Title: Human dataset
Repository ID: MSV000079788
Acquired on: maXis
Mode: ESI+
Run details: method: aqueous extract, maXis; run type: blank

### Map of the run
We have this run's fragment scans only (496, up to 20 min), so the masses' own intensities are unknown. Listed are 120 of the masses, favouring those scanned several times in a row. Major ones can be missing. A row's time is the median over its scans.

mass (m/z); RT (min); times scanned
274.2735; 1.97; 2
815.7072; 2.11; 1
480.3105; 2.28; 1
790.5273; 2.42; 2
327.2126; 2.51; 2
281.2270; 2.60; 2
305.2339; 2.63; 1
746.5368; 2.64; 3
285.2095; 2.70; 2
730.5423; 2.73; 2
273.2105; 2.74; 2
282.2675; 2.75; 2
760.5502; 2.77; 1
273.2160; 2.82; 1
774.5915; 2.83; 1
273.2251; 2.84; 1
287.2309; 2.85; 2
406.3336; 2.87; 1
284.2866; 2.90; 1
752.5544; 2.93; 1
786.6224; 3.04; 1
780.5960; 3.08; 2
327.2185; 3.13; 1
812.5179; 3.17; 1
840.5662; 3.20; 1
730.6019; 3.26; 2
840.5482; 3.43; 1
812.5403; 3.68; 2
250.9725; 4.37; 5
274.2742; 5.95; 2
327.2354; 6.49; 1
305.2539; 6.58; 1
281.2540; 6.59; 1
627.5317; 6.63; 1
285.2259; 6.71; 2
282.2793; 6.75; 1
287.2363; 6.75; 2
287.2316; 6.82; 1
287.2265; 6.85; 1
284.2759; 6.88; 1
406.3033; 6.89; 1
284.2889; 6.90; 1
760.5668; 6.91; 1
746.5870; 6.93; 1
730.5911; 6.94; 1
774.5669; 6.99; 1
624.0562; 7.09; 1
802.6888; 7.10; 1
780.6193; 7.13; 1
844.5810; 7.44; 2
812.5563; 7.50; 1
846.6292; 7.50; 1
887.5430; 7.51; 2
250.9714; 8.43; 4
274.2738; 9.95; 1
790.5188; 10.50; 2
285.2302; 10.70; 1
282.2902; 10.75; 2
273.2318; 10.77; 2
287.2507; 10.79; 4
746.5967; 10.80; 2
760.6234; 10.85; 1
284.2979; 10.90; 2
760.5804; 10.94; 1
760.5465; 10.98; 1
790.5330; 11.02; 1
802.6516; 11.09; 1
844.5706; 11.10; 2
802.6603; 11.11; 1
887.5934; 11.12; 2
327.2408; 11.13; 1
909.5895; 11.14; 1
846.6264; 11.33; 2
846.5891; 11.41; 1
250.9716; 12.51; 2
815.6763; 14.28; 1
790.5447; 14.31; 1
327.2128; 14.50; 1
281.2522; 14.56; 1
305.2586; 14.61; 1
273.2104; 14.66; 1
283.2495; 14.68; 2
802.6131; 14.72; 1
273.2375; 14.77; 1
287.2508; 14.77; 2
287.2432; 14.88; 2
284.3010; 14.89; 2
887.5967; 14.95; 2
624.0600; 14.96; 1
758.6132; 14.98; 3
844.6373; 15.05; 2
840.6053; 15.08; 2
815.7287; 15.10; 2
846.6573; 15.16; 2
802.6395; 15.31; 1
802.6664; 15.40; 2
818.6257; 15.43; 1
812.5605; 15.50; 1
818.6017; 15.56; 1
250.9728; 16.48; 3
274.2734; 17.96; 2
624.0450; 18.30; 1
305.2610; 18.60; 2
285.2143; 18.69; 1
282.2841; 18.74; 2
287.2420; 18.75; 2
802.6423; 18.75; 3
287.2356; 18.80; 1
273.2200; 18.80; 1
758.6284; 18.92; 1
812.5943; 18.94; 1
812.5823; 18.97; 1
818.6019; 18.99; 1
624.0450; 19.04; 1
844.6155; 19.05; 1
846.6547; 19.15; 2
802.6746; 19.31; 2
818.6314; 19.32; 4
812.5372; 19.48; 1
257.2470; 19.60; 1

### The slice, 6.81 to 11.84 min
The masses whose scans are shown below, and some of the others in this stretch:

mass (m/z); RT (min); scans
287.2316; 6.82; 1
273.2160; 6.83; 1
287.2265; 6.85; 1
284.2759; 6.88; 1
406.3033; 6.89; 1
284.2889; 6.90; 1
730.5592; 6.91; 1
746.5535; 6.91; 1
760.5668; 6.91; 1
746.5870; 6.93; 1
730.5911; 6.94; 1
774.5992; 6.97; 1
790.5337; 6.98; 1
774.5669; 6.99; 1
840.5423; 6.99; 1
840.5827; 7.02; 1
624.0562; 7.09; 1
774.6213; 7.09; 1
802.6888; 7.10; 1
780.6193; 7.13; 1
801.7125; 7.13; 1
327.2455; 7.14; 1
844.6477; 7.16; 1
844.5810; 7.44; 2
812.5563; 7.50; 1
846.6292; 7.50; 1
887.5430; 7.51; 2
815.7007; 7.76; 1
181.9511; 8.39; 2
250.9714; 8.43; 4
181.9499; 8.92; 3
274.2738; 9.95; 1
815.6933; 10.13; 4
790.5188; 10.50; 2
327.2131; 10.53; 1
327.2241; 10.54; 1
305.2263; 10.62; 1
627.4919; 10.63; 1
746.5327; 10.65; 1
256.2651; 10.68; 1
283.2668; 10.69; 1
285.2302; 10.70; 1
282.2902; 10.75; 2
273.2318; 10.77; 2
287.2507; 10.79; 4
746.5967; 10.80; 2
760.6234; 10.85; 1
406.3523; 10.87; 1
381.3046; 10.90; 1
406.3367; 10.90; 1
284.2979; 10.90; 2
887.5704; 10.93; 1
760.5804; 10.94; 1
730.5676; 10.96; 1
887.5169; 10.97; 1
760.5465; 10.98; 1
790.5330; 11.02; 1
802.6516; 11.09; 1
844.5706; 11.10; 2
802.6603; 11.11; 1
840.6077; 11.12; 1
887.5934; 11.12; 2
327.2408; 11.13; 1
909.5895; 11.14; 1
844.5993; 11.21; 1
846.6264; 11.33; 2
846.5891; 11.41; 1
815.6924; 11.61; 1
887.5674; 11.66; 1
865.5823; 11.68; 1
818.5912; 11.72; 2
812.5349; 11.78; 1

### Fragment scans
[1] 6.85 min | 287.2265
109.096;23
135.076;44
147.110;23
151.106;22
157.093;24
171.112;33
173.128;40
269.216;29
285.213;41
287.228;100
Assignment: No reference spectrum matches. No formula scored well. Mass differences fit H2O to 269.216.

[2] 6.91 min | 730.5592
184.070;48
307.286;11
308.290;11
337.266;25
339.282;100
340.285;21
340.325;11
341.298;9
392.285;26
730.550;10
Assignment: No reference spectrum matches. No formula scored well.

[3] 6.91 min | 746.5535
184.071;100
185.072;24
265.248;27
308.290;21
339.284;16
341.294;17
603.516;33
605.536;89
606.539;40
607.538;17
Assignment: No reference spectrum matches. No formula scored well. Mass differences fit C2H8NO4P to 605.536.

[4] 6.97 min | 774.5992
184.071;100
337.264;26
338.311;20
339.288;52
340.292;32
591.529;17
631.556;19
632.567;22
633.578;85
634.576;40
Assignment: Ion formula probably C43H85NO8P+. Likely class: Glycerophospholipids.
Peaks: 184.071: C5H15NO4P+ | 339.288: C21H39O3+ | 633.578: C41H77O4+ | 634.576: C40H76NO4+

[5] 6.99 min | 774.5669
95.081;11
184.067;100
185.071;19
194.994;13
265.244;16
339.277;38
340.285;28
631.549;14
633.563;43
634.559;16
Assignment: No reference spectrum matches. No formula scored well.

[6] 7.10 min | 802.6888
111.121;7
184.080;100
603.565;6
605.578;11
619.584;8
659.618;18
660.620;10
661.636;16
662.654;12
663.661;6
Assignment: Ion formula probably C50H92NO6+. Likely class: Glycerolipids.
Peaks: 184.080: C5H14NO6+ | 603.565: C40H75O3+ | 659.618: C40H83O6+ | 662.654: C47H84N+ | 663.661: C44H87O3+

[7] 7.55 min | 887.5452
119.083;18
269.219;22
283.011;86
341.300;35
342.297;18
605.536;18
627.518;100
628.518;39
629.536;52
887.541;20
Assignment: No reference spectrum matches. No formula scored well.

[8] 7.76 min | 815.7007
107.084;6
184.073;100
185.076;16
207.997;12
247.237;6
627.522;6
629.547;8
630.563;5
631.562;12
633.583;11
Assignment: Lipid: SM 42:1;O2 (C47H95N2O6P, [M+H]+).
Peaks: 107.084: C8H11+ | 184.073: C5H15NO4P+ | 247.237: C13H31N2O2+ | 627.522: C36H72N2O4P+

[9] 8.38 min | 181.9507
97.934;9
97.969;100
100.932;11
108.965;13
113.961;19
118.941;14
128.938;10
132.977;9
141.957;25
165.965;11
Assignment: Reads as inorganic or metal-containing ion. A better scan would help confirm this.

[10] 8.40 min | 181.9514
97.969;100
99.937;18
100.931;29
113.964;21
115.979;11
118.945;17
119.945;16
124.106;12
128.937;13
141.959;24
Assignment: Reads as inorganic or metal-containing ion. A better scan would help confirm this.

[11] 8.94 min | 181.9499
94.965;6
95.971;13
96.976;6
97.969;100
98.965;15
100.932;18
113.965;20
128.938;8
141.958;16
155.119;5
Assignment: Reads as inorganic or metal-containing ion.

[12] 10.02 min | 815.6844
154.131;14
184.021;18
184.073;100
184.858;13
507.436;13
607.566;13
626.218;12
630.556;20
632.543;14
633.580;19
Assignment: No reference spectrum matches. No formula scored well.

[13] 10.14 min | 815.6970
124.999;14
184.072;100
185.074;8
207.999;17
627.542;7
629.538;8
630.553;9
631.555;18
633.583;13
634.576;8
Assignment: sphingomyelin; SM 42:1;O2; C47H95N2O6P; [M+H]+.
Peaks: 184.072: C5H15NO4P+ | 207.999: C5H7NO6P+ | 629.538: C36H74N2O4P+ | 631.555: C36H76N2O4P+

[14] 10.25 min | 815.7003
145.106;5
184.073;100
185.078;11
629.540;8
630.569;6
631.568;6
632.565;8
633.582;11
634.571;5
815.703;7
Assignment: SM 42:1;O2, C47H95N2O6P, [M+H]+; sphingomyelin by its class-specific fragments.
Peaks: 184.073: C5H15NO4P+ | 815.703: C47H96N2O6P+ (precursor)

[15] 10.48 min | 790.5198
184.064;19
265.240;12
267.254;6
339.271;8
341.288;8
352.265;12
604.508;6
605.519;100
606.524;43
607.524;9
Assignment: C41H77NO11P+; most likely C41H76NO11P as [M+H]+. No structure assigned.
Peaks: 352.265: C24H34NO+ | 604.508: C34H71NO5P+

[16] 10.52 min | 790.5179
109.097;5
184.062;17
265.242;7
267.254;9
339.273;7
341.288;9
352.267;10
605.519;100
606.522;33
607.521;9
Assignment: C41H77NO11P+; most likely C41H76NO11P as [M+H]+. No structure assigned.
Peaks: 352.267: C17H38NO6+

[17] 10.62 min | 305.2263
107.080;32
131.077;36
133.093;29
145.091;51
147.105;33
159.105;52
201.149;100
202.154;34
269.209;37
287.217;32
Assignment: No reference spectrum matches. No formula scored well. Mass differences fit H2O to 287.217. Fragments with one fitting formula: 107.080 C3H11N2O2+.

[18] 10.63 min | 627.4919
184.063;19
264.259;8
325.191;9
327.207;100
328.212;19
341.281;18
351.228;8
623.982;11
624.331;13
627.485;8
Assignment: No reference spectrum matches. Tentative formulas, best first: C35H67N2O7+ 0.10.

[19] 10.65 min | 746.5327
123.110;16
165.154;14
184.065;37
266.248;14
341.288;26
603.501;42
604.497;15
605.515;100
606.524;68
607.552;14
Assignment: Ion formula probably C40H77NO9P+.
Peaks: 266.248: C17H32NO+ | 603.501: C38H67O5+ | 605.515: C38H69O5+

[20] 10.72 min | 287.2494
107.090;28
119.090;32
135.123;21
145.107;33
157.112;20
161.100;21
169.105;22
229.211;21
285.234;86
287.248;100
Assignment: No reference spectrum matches. No formula scored well.

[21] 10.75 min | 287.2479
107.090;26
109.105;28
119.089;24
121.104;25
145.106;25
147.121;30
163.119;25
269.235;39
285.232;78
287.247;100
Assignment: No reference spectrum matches. No formula scored well.

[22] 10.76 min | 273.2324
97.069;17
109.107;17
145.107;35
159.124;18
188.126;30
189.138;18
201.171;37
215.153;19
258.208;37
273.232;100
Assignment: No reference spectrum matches. No formula scored well.

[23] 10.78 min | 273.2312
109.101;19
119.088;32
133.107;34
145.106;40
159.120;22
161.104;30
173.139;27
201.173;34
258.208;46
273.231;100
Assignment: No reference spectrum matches. No formula scored well. Fragments with one fitting formula: 109.101 C8H13+.

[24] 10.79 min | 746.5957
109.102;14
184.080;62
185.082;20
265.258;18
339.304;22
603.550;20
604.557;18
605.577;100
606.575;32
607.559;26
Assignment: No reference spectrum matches. No formula scored well. Mass differences fit C2H8NO4P to 605.577.

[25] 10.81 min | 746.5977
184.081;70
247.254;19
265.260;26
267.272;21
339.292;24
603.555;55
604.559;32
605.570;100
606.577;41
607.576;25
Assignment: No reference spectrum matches. Tentative formulas, best first: C42H85NO7P+ 0.12.

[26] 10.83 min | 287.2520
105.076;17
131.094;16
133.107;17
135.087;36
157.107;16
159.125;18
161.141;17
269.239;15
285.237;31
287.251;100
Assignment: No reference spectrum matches. No formula scored well.

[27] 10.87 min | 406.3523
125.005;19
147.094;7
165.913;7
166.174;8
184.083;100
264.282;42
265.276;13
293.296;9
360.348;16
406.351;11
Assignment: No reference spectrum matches. No formula scored well. Mass differences fit CH2O2 to 360.348.

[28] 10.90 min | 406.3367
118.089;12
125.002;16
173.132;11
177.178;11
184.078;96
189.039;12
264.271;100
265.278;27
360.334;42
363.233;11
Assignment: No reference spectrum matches. No formula scored well. Fragments with one fitting formula: 173.132 C13H17+.

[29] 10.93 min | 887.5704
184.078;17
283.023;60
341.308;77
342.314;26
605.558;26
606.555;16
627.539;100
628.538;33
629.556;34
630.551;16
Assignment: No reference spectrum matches. No formula scored well.

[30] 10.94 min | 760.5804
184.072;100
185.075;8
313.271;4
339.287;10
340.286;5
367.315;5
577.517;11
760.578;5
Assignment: Fragments are those of a phosphatidylcholine. Mass fits PC 34:1, C42H82NO8P, as [M+H]+.
Peaks: 184.072: C5H15NO4P+ | 313.271: C19H37O3+ | 339.287: C21H39O3+ | 340.286: C20H38NO3+ | 577.517: C37H69O4+ | 760.578: C42H83NO8P+ (precursor)

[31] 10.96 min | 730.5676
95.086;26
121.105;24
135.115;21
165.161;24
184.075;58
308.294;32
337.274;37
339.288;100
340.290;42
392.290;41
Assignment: Ion formula probably C41H81NO7P+. Likely class: Glycerophospholipids.
Peaks: 95.086: C7H11+ | 184.075: C12H10NO+ | 308.294: C20H38NO+ | 337.274: C21H37O3+ | 339.288: C21H39O3+

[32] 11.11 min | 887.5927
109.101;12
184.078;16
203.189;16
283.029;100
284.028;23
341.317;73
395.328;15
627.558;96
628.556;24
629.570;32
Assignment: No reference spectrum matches. No formula scored well. Fragments with one fitting formula: 109.101 C8H13+.

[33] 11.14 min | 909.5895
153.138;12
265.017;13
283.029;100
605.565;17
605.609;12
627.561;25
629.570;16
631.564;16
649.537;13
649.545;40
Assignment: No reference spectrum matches. No formula scored well. Fragments with one fitting formula: 153.138 C9H17N2+.

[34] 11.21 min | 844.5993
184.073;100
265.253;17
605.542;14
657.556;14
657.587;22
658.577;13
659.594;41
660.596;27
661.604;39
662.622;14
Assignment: Fragments are those of a phosphatidylserine. Mass fits PS 40:2, C46H86NO10P, as [M+H]+.
Peaks: 265.253: C18H33O+ | 657.556: C39H78O5P+ | 658.577: C42H76NO4+ | 659.594: C43H79O4+

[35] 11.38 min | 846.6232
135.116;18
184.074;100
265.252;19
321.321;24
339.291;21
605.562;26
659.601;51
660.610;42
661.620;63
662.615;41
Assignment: C46H89NO10P+; most likely C46H88NO10P as [M+H]+. No structure assigned. Likely class: Glycerophospholipids.
Peaks: 135.116: C10H15+ | 265.252: C18H33O+ | 659.601: C43H79O4+ | 660.610: C39H82NO6+ | 661.620: C40H86O4P+ | 662.615: C39H85NO4P+

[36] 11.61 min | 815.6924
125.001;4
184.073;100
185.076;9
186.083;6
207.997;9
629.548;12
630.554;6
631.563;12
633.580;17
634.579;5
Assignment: C47H96N2O6P+; most likely C47H95N2O6P as [M+H]+. No structure assigned.
Peaks: 184.073: C5H15NO4P+

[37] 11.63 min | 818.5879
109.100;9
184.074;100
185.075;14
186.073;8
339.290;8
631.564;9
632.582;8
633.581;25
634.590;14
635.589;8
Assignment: C44H85NO10P+; most likely C44H84NO10P as [M+H]+. No structure assigned. Likely class: Glycerophospholipids.
Peaks: 109.100: C8H13+ | 184.074: C5H15NO4P+ | 339.290: C21H39O3+ | 631.564: C41H75O4+ | 632.582: C37H78NO6+ | 633.581: C41H77O4+ | 634.590: C37H81NO4P+

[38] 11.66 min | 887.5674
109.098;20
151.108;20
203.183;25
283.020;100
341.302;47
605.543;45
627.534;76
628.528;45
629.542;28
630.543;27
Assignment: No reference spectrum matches. No formula scored well.

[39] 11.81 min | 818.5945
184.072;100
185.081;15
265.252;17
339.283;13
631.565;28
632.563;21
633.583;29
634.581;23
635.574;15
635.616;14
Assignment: Ion formula probably C44H85NO10P+. A better scan would help confirm this.
Peaks: 184.072: C5H15NO4P+ | 185.081: C9H13O4+ | 265.252: C18H33O+ | 631.565: C41H75O4+ | 633.583: C41H77O4+ | 635.574: C37H80O5P+

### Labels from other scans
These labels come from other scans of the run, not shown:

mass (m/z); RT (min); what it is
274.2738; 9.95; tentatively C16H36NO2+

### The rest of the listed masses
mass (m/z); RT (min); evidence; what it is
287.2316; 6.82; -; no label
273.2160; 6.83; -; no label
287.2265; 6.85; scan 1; no label
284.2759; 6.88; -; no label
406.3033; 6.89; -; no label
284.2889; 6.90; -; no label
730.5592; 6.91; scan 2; no label
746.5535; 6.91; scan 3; no label
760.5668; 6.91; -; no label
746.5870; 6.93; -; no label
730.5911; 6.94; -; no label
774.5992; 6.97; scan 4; tentatively C43H85NO8P+
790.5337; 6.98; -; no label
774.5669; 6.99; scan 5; no label
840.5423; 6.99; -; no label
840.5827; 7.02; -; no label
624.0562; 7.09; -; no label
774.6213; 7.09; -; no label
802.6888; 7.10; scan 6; tentatively C50H92NO6+
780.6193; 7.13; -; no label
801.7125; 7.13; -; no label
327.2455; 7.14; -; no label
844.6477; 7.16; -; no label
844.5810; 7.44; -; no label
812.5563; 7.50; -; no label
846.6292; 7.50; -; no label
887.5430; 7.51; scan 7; no label
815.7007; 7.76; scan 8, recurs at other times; SM 42:1;O2, C47H95N2O6P [M+H]+ (perhaps background, or a peak's tail)
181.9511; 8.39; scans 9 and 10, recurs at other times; probably an inorganic or metal-containing ion (perhaps background, or a peak's tail)
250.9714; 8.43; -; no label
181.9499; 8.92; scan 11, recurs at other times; probably an inorganic or metal-containing ion (perhaps background, or a peak's tail)
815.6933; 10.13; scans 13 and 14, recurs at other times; SM 42:1;O2, C47H95N2O6P [M+H]+ (perhaps background, or a peak's tail)
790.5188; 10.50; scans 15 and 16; probably C41H76NO11P [M+H]+
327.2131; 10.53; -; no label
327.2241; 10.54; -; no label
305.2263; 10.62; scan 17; no label
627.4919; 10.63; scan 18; no label
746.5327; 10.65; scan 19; tentatively C40H77NO9P+
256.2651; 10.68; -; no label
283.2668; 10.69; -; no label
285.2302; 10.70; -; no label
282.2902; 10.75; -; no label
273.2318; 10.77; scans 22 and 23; no label
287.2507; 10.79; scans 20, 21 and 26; no label
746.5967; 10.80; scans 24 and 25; no label
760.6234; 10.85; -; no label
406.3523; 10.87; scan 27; no label
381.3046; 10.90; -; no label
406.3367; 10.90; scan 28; no label
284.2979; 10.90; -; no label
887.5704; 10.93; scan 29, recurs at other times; no label (perhaps background, or a peak's tail)
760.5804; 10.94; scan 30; PC 34:1, C42H82NO8P [M+H]+
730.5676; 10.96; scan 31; tentatively C41H81NO7P+
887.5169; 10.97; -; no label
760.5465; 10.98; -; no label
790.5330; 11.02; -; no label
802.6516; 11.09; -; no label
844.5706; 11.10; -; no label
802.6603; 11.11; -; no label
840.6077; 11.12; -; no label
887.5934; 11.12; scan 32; no label
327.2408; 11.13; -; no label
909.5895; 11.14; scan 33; no label
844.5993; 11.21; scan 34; PS 40:2, C46H86NO10P [M+H]+
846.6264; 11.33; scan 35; probably C46H88NO10P [M+H]+
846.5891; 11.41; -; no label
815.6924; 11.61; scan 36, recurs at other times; probably C47H95N2O6P [M+H]+ (perhaps background, or a peak's tail)
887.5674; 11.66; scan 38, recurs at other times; no label (perhaps background, or a peak's tail)
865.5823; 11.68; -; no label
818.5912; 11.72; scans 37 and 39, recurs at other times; probably C44H84NO10P [M+H]+ (perhaps background, or a peak's tail)
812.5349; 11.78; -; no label